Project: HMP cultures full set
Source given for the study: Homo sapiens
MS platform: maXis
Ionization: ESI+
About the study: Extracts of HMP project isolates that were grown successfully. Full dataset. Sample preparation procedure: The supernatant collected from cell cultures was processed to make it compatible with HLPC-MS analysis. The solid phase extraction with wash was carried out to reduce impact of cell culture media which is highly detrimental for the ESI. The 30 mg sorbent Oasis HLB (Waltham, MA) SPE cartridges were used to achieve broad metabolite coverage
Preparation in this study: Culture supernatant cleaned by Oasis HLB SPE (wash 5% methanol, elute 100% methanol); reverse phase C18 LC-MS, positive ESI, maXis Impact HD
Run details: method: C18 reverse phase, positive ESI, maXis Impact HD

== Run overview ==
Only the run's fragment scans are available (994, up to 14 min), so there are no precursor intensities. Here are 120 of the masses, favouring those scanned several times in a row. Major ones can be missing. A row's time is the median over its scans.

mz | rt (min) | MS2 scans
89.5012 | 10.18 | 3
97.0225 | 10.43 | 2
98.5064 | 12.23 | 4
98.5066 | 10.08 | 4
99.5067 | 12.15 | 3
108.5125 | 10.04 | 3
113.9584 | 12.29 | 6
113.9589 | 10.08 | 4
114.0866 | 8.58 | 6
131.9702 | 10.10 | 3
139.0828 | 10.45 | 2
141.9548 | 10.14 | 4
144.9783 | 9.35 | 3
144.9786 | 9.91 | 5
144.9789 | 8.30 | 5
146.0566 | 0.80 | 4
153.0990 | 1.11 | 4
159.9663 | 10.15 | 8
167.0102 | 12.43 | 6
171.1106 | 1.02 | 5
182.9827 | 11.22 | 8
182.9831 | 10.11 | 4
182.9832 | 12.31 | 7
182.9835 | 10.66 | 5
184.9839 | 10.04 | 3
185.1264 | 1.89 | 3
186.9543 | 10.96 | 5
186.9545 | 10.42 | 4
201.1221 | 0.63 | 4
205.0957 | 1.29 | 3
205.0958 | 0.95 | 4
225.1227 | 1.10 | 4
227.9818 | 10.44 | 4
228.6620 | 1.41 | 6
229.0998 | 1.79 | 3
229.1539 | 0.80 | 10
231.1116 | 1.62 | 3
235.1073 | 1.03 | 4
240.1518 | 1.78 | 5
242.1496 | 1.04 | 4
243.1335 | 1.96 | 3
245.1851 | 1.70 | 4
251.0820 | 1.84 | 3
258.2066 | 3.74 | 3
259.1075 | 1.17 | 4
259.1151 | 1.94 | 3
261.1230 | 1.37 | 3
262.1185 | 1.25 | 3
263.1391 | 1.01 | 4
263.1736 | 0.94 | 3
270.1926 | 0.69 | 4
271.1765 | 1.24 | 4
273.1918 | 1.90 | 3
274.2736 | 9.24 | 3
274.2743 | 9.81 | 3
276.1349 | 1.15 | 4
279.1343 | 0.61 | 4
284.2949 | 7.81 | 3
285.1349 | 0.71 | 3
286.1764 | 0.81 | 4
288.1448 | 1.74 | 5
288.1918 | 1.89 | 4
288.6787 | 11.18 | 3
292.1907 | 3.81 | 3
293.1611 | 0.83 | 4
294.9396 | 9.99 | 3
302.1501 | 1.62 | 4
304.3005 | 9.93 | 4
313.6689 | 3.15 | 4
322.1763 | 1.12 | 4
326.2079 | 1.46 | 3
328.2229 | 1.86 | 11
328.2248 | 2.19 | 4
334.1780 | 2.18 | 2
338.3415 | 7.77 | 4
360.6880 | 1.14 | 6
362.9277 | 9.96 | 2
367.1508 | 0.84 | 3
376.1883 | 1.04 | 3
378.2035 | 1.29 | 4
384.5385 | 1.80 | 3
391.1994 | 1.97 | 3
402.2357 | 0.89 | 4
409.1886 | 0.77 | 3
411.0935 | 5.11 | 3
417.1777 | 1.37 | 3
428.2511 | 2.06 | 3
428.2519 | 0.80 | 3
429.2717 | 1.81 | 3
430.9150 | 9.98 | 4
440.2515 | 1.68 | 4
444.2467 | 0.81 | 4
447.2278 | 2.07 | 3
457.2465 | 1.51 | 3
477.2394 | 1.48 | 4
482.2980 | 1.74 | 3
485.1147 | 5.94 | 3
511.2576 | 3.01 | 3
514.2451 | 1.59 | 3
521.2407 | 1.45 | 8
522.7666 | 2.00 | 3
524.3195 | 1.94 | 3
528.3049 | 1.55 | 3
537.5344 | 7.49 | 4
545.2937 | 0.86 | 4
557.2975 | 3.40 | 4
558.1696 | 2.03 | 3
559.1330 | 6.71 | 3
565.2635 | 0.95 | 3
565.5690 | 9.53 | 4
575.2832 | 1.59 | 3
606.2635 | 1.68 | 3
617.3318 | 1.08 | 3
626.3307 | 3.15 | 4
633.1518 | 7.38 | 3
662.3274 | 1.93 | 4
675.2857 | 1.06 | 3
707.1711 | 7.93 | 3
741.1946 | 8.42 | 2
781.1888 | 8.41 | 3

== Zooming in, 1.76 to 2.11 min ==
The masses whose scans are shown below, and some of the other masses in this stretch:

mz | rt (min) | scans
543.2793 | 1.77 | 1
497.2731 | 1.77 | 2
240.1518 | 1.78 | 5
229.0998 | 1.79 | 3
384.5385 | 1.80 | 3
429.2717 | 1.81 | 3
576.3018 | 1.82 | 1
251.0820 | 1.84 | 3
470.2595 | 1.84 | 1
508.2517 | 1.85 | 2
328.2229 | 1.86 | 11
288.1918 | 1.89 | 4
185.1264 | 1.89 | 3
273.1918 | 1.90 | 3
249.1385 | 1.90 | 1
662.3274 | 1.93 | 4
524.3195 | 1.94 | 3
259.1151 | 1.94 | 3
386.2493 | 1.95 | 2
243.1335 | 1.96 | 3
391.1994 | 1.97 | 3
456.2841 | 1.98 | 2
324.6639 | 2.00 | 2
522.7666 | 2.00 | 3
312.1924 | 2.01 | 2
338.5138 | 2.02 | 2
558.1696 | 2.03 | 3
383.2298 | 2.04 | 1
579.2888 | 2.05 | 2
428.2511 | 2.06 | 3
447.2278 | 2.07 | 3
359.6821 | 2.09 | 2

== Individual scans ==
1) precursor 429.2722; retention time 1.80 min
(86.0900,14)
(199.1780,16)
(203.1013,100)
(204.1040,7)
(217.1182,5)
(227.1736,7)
Likely formula C20H36N4O6 ([M+H]+, ion C20H37N4O6+). Likely class: Polypeptides.
Chance of each structure for C20H36N4O6 [M+H]+:
CCC(C)C(NC(=O)C(N)CC(C)C)C(=O)N1CCCC1C(=O)NC(CO)C(=O)O (in silico) (0.04)
CCC(C)C(N)C(=O)NC(C(=O)N1CCCC1C(=O)NC(CO)C(=O)O)C(C)CC (in silico) (0.03)
CCC(C)C(N)C(=O)NC(CC(C)C)C(=O)N1CCCC1C(=O)NC(CO)C(=O)O (in silico) (0.03)
none of these (0.90)
Peaks:
227.1736: C12H23N2O2+
217.1182: C9H17N2O4+
203.1013: C8H15N2O4+

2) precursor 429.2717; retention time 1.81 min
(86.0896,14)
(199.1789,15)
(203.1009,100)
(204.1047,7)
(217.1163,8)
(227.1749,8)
Likely formula C20H36N4O6 ([M+H]+, ion C20H37N4O6+). Likely class: Polypeptides.
Chance of each structure for C20H36N4O6 [M+H]+:
CCC(C)C(NC(=O)C(N)CC(C)C)C(=O)N1CCCC1C(=O)NC(CO)C(=O)O (in silico) (0.04)
CCC(C)C(N)C(=O)NC(C(=O)N1CCCC1C(=O)NC(CO)C(=O)O)C(C)CC (in silico) (0.03)
CCC(C)C(N)C(=O)NC(CC(C)C)C(=O)N1CCCC1C(=O)NC(CO)C(=O)O (in silico) (0.03)
none of these (0.90)
Peaks:
227.1749: C12H23N2O2+
217.1163: C9H17N2O4+
203.1009: C8H15N2O4+
199.1789: C11H23N2O+

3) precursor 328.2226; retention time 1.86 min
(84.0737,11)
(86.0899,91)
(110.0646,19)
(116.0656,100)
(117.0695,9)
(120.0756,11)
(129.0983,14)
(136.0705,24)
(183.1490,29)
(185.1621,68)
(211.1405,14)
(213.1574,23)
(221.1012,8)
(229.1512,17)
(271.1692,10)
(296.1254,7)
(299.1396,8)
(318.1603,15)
Likely formula C16H29N3O4 ([M+H]+, ion C16H30N3O4+). Some main peaks are unassigned, so the spectrum may be mixed.

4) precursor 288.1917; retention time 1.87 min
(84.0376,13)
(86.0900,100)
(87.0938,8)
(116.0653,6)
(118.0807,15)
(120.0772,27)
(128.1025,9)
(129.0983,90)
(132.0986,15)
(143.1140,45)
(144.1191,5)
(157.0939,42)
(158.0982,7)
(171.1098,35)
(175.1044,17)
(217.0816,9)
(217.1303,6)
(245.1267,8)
Best ion formula, uncertain: C13H26N3O4+. A better scan would help confirm this. Some main peaks are unassigned, so the spectrum may be mixed.

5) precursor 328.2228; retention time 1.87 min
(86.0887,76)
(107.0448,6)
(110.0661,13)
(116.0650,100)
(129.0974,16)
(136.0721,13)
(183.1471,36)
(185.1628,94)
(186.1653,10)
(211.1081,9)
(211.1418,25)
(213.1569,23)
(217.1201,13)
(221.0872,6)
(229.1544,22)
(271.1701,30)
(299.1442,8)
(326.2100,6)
Composition C16H30N3O4+; not identified further. A better scan would help confirm this. Some main peaks are unassigned, so the spectrum may be mixed.

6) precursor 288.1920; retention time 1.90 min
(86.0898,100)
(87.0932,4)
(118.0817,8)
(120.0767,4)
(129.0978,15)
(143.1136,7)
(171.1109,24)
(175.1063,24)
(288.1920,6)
Best ion formula, uncertain: C13H26N3O4+. A better scan would help confirm this. Some main peaks are unassigned, so the spectrum may be mixed.

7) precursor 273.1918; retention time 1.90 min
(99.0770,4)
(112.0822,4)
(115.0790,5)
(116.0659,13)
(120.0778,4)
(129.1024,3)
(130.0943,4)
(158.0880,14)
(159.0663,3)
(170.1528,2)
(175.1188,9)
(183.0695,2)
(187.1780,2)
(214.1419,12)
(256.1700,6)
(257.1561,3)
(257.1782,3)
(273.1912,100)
Likely formula C12H24N4O3 ([M+H]+, ion C12H25N4O3+).

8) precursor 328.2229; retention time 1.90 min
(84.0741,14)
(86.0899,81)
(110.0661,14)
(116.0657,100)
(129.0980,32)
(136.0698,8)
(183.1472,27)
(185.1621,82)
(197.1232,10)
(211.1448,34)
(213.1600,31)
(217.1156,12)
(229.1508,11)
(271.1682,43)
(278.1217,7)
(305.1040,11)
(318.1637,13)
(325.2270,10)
Composition C16H30N3O4+; not identified further. A better scan would help confirm this. Some main peaks are unassigned, so the spectrum may be mixed.

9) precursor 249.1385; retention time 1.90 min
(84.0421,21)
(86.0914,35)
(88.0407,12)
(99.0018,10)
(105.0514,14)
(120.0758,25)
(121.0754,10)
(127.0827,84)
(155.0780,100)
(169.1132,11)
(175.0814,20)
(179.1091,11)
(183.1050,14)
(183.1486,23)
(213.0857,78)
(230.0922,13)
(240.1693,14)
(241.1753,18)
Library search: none. Formula: undetermined.

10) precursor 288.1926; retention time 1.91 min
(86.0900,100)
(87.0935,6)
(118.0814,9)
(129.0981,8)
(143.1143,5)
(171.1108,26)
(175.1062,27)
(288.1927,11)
Best ion formula, uncertain: C13H26N3O4+. A better scan would help confirm this. Some main peaks are unassigned, so the spectrum may be mixed.

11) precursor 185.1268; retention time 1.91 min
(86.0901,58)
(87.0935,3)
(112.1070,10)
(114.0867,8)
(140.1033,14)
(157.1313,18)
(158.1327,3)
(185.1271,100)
Best ion formula, uncertain: C9H17N2O2+. A better scan would help confirm this.

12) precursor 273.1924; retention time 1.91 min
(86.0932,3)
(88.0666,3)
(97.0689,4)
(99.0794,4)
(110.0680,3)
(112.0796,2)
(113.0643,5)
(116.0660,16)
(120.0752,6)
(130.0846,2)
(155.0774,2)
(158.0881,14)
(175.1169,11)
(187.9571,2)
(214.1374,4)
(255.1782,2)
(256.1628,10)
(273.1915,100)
Likely formula C12H24N4O3 ([M+H]+, ion C12H25N4O3+).

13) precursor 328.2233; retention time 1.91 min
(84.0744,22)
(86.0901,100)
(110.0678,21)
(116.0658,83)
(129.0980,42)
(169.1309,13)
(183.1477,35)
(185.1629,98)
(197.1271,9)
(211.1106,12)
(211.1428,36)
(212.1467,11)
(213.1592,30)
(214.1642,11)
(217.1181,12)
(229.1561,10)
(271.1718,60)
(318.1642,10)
Likely formula C16H29N3O4 ([M+H]+, ion C16H30N3O4+). Some main peaks are unassigned, so the spectrum may be mixed.

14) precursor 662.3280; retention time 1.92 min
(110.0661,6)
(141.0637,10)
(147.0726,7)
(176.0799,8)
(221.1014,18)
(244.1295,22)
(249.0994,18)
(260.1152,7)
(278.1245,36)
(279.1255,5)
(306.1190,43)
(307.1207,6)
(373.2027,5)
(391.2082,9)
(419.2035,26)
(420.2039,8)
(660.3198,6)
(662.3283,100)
Likely formula C29H43N9O9 ([M+H]+, ion C29H44N9O9+).
Chance of each structure for C29H43N9O9 [M+H]+:
CCC(C)C(NC(=O)CNC(=O)C(Cc1cnc[nH]1)NC(=O)C1CCC(=O)N1)C(=O)N1CCCC1C(=O)NC(CCC(N)=O)C(=O)O (in silico) (0.08)
CC(C)CC(NC(=O)CNC(=O)C(Cc1cnc[nH]1)NC(=O)C1CCC(=O)N1)C(=O)N1CCCC1C(=O)NC(CCC(N)=O)C(=O)O (in silico) (0.05)
none of these (0.87)

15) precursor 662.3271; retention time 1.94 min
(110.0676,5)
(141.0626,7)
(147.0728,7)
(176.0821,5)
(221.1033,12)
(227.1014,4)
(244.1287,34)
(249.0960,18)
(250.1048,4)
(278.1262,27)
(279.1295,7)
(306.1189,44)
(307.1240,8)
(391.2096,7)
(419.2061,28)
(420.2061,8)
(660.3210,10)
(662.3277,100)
Likely formula C29H43N9O9 ([M+H]+, ion C29H44N9O9+).
Chance of each structure for C29H43N9O9 [M+H]+:
CCC(C)C(NC(=O)CNC(=O)C(Cc1cnc[nH]1)NC(=O)C1CCC(=O)N1)C(=O)N1CCCC1C(=O)NC(CCC(N)=O)C(=O)O (in silico) (0.08)
CC(C)CC(NC(=O)CNC(=O)C(Cc1cnc[nH]1)NC(=O)C1CCC(=O)N1)C(=O)N1CCCC1C(=O)NC(CCC(N)=O)C(=O)O (in silico) (0.05)
none of these (0.87)
Peaks:
227.1014: C10H15N2O4+
221.1033: C10H13N4O2+
176.0821: C9H10N3O+

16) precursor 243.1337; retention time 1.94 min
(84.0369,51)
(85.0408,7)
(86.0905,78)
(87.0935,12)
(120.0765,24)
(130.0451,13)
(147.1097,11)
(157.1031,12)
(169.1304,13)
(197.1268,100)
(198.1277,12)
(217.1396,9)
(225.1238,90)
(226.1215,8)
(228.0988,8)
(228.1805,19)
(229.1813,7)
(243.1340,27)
Likely formula C11H18N2O4 ([M+H]+, ion C11H19N2O4+).

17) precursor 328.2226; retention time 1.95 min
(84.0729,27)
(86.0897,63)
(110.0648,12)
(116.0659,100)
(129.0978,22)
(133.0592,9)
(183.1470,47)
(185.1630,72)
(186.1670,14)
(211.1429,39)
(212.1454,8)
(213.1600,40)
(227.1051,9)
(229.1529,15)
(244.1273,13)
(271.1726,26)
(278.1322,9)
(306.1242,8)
Likely formula C16H29N3O4 ([M+H]+, ion C16H30N3O4+). Some main peaks are unassigned, so the spectrum may be mixed.

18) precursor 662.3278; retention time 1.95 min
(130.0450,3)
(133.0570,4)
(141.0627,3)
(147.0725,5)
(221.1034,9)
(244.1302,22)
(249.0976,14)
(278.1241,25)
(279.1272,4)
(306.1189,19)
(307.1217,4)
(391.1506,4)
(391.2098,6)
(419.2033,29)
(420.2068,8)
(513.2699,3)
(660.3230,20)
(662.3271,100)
Best ion formula, uncertain: C29H44N9O9+.
Peaks:
221.1034: C10H13N4O2+

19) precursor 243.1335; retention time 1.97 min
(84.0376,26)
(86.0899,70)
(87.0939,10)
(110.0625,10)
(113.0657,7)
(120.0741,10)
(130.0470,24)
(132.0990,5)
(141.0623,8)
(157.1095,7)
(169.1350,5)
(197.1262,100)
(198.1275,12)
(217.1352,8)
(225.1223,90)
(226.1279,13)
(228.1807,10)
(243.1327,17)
Composition C11H19N2O4+; not identified further. A better scan would help confirm this.

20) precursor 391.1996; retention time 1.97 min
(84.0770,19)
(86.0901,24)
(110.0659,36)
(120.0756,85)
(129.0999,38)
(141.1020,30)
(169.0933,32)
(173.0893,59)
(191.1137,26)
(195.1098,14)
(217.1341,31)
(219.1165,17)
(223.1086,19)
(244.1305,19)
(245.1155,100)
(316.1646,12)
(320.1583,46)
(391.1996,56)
Best ion formula, uncertain: C19H27N4O5+.
Peaks:
391.1996: C19H27N4O5+ (precursor)
320.1583: C16H22N3O4+ (C3H5NO lost)
316.1646: C17H22N3O3+ (C2H5NO2 lost)
245.1155: C15H17O3+
223.1086: C11H15N2O3+
219.1165: C17H15+
217.1341: C13H17N2O+
191.1137: C6H15N4O3+
141.1020: C7H13N2O+
120.0756: C3H10N3O2+

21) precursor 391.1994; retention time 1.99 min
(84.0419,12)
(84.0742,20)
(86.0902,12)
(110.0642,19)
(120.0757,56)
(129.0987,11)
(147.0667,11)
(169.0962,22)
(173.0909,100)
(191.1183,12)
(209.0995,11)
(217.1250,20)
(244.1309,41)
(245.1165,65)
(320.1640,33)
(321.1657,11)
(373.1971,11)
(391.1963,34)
Best ion formula, uncertain: C19H27N4O5+. A better scan would help confirm this.
Peaks:
391.1963: C19H27N4O5+ (precursor)
320.1640: C19H20N4O+•
245.1165: C15H17O3+
191.1183: C11H15N2O+
173.0909: C7H13N2O3+
169.0962: C8H13N2O2+
147.0667: C7H7N4+
120.0757: C3H10N3O2+

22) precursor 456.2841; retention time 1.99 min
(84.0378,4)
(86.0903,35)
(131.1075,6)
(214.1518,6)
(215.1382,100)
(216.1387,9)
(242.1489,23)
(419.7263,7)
Best ion formula, uncertain: C21H38N5O6+. The call may need more than this one scan.
Chance of each structure for C21H37N5O6 [M+H]+:
Gln-Leu-Val-Pro, CC(C)CC(NC(=O)C(N)CCC(N)=O)C(=O)NC(C(=O)N1CCCC1C(=O)O)C(C)C (0.14)
none of these (0.86)
Peaks:
242.1489: C11H20N3O3+
215.1382: C10H19N2O3+
131.1075: C7H15O2+

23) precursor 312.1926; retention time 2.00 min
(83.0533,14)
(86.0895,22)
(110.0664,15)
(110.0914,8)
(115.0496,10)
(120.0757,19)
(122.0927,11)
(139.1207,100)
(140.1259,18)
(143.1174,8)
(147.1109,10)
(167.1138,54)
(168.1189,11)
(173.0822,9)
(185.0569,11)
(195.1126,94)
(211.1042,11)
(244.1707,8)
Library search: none. Formula: undetermined. Small ions: 115.0496 C4H7N2O2+.

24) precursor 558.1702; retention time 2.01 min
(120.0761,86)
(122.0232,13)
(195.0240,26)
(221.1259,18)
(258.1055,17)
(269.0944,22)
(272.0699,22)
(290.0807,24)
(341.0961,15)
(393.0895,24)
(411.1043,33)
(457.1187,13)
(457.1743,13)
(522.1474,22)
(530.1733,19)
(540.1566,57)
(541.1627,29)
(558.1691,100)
Likely formula C22H31N5O8S2 ([M+H]+, ion C22H32N5O8S2+).
Peaks:
558.1691: C22H32N5O8S2+ (precursor)
541.1627: C22H31N5O7S2+•
540.1566: C22H30N5O7S2+ (H2O lost)
530.1733: C21H32N5O7S2+ (CO lost)
522.1474: C22H28N5O6S2+ (2 H2O lost)
457.1743: C19H29N4O7S+
411.1043: C18H23N2O5S2+
122.0232: C6H4NO2+
120.0761: C3H10N3O2+

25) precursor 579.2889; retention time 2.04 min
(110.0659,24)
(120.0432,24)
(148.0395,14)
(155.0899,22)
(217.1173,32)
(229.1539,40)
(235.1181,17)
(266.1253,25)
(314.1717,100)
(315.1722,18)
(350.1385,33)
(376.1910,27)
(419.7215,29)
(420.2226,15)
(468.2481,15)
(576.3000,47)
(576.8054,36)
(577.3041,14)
Likely formula C25H38N8O8 ([M+H]+, ion C25H39N8O8+).
Peaks:
420.2226: C20H30N5O5+
350.1385: C10H20N7O7+
229.1539: C11H21N2O3+
148.0395: C8H6NO2+
120.0432: C7H6NO+

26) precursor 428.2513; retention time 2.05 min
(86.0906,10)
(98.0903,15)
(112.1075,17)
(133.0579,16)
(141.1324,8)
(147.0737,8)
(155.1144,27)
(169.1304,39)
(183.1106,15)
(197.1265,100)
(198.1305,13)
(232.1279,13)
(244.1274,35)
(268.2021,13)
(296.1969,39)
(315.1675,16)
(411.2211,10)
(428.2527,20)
Likely formula C19H33N5O6 ([M+H]+, ion C19H34N5O6+). A better scan would help confirm this.
Peaks:
428.2527: C19H34N5O6+ (precursor)
411.2211: C19H31N4O6+ (NH3 lost)
296.1969: C15H26N3O3+
268.2021: C14H26N3O2+
244.1274: C10H18N3O4+
232.1279: C9H18N3O4+
183.1106: C7H13N5O+•

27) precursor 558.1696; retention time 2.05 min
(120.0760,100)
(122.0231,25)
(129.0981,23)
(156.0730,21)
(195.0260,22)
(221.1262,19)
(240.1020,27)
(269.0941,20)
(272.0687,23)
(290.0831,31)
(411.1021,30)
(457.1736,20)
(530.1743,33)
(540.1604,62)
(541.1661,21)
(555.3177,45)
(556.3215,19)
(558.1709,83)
Likely formula C22H31N5O8S2 ([M+H]+, ion C22H32N5O8S2+).
Peaks:
558.1709: C22H32N5O8S2+ (precursor)
540.1604: C22H30N5O7S2+ (H2O lost)
530.1743: C21H32N5O7S2+ (CO lost)
122.0231: C6H4NO2+
120.0760: C3H10N3O2+

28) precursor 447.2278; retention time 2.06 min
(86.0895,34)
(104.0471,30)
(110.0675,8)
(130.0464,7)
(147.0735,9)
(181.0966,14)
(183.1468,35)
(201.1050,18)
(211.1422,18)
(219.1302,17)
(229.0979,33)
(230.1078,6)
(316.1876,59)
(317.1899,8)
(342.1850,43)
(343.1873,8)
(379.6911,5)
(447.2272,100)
Best ion formula, uncertain: C19H35N4O6S+.
Peaks:
447.2272: C19H35N4O6S+ (precursor)
342.1850: C16H28N3O3S+
229.0979: C13H13N2O2+
211.1422: C11H19N2O2+
201.1050: C9H17N2OS+
181.0966: C9H13N2O2+

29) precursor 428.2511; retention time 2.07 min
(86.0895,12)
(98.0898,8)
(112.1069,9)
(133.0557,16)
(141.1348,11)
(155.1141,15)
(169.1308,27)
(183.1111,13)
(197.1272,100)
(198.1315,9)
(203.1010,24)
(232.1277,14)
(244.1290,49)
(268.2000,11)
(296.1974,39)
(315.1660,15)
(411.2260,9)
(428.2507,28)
Likely formula C19H33N5O6 ([M+H]+, ion C19H34N5O6+).
Peaks:
428.2507: C19H34N5O6+ (precursor)
315.1660: C13H23N4O5+
268.2000: C14H26N3O2+
244.1290: C10H18N3O4+
232.1277: C9H18N3O4+
203.1010: C8H15N2O4+
197.1272: C10H17N2O2+

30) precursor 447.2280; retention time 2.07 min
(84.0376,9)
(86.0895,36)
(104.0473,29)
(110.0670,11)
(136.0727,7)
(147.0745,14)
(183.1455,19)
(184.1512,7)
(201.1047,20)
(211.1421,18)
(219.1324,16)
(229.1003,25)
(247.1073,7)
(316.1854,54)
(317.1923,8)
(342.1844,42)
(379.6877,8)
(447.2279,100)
Best ion formula, uncertain: C19H35N4O6S+.
Peaks:
447.2279: C19H35N4O6S+ (precursor)
342.1844: C16H28N3O3S+
219.1324: C9H19N2O4+
211.1421: C11H19N2O2+
201.1047: C9H17N2OS+

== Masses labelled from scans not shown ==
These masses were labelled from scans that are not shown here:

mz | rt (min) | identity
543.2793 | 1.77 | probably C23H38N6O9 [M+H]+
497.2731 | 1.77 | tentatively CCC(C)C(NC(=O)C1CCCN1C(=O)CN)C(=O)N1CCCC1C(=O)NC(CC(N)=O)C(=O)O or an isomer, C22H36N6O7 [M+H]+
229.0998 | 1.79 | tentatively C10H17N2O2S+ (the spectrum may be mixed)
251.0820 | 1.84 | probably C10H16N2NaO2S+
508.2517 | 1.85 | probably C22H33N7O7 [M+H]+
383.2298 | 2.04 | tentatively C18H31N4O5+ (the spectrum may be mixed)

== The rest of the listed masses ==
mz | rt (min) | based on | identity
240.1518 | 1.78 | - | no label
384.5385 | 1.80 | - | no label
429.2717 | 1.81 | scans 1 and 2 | probably C20H36N4O6 [M+H]+
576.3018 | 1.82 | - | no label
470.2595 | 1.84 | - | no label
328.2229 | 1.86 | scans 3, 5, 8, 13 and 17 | probably C16H29N3O4 [M+H]+ (the spectrum may be mixed)
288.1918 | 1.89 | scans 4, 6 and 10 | tentatively C13H26N3O4+ (the spectrum may be mixed)
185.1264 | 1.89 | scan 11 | tentatively C9H17N2O2+
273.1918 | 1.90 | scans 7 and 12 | probably C12H24N4O3 [M+H]+
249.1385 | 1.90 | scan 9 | no label
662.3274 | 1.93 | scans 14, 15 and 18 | probably C29H43N9O9 [M+H]+
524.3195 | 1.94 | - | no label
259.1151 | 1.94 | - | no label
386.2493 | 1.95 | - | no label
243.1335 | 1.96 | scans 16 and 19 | probably C11H18N2O4 [M+H]+
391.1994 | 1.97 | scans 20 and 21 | tentatively C19H27N4O5+
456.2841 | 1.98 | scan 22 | tentatively C21H38N5O6+
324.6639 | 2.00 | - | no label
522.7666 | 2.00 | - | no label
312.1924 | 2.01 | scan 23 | no label
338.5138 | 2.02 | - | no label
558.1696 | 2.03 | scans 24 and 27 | probably C22H31N5O8S2 [M+H]+
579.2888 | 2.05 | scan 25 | probably C25H38N8O8 [M+H]+
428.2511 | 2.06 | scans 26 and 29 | probably C19H33N5O6 [M+H]+
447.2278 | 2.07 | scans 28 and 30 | tentatively C19H35N4O6S+
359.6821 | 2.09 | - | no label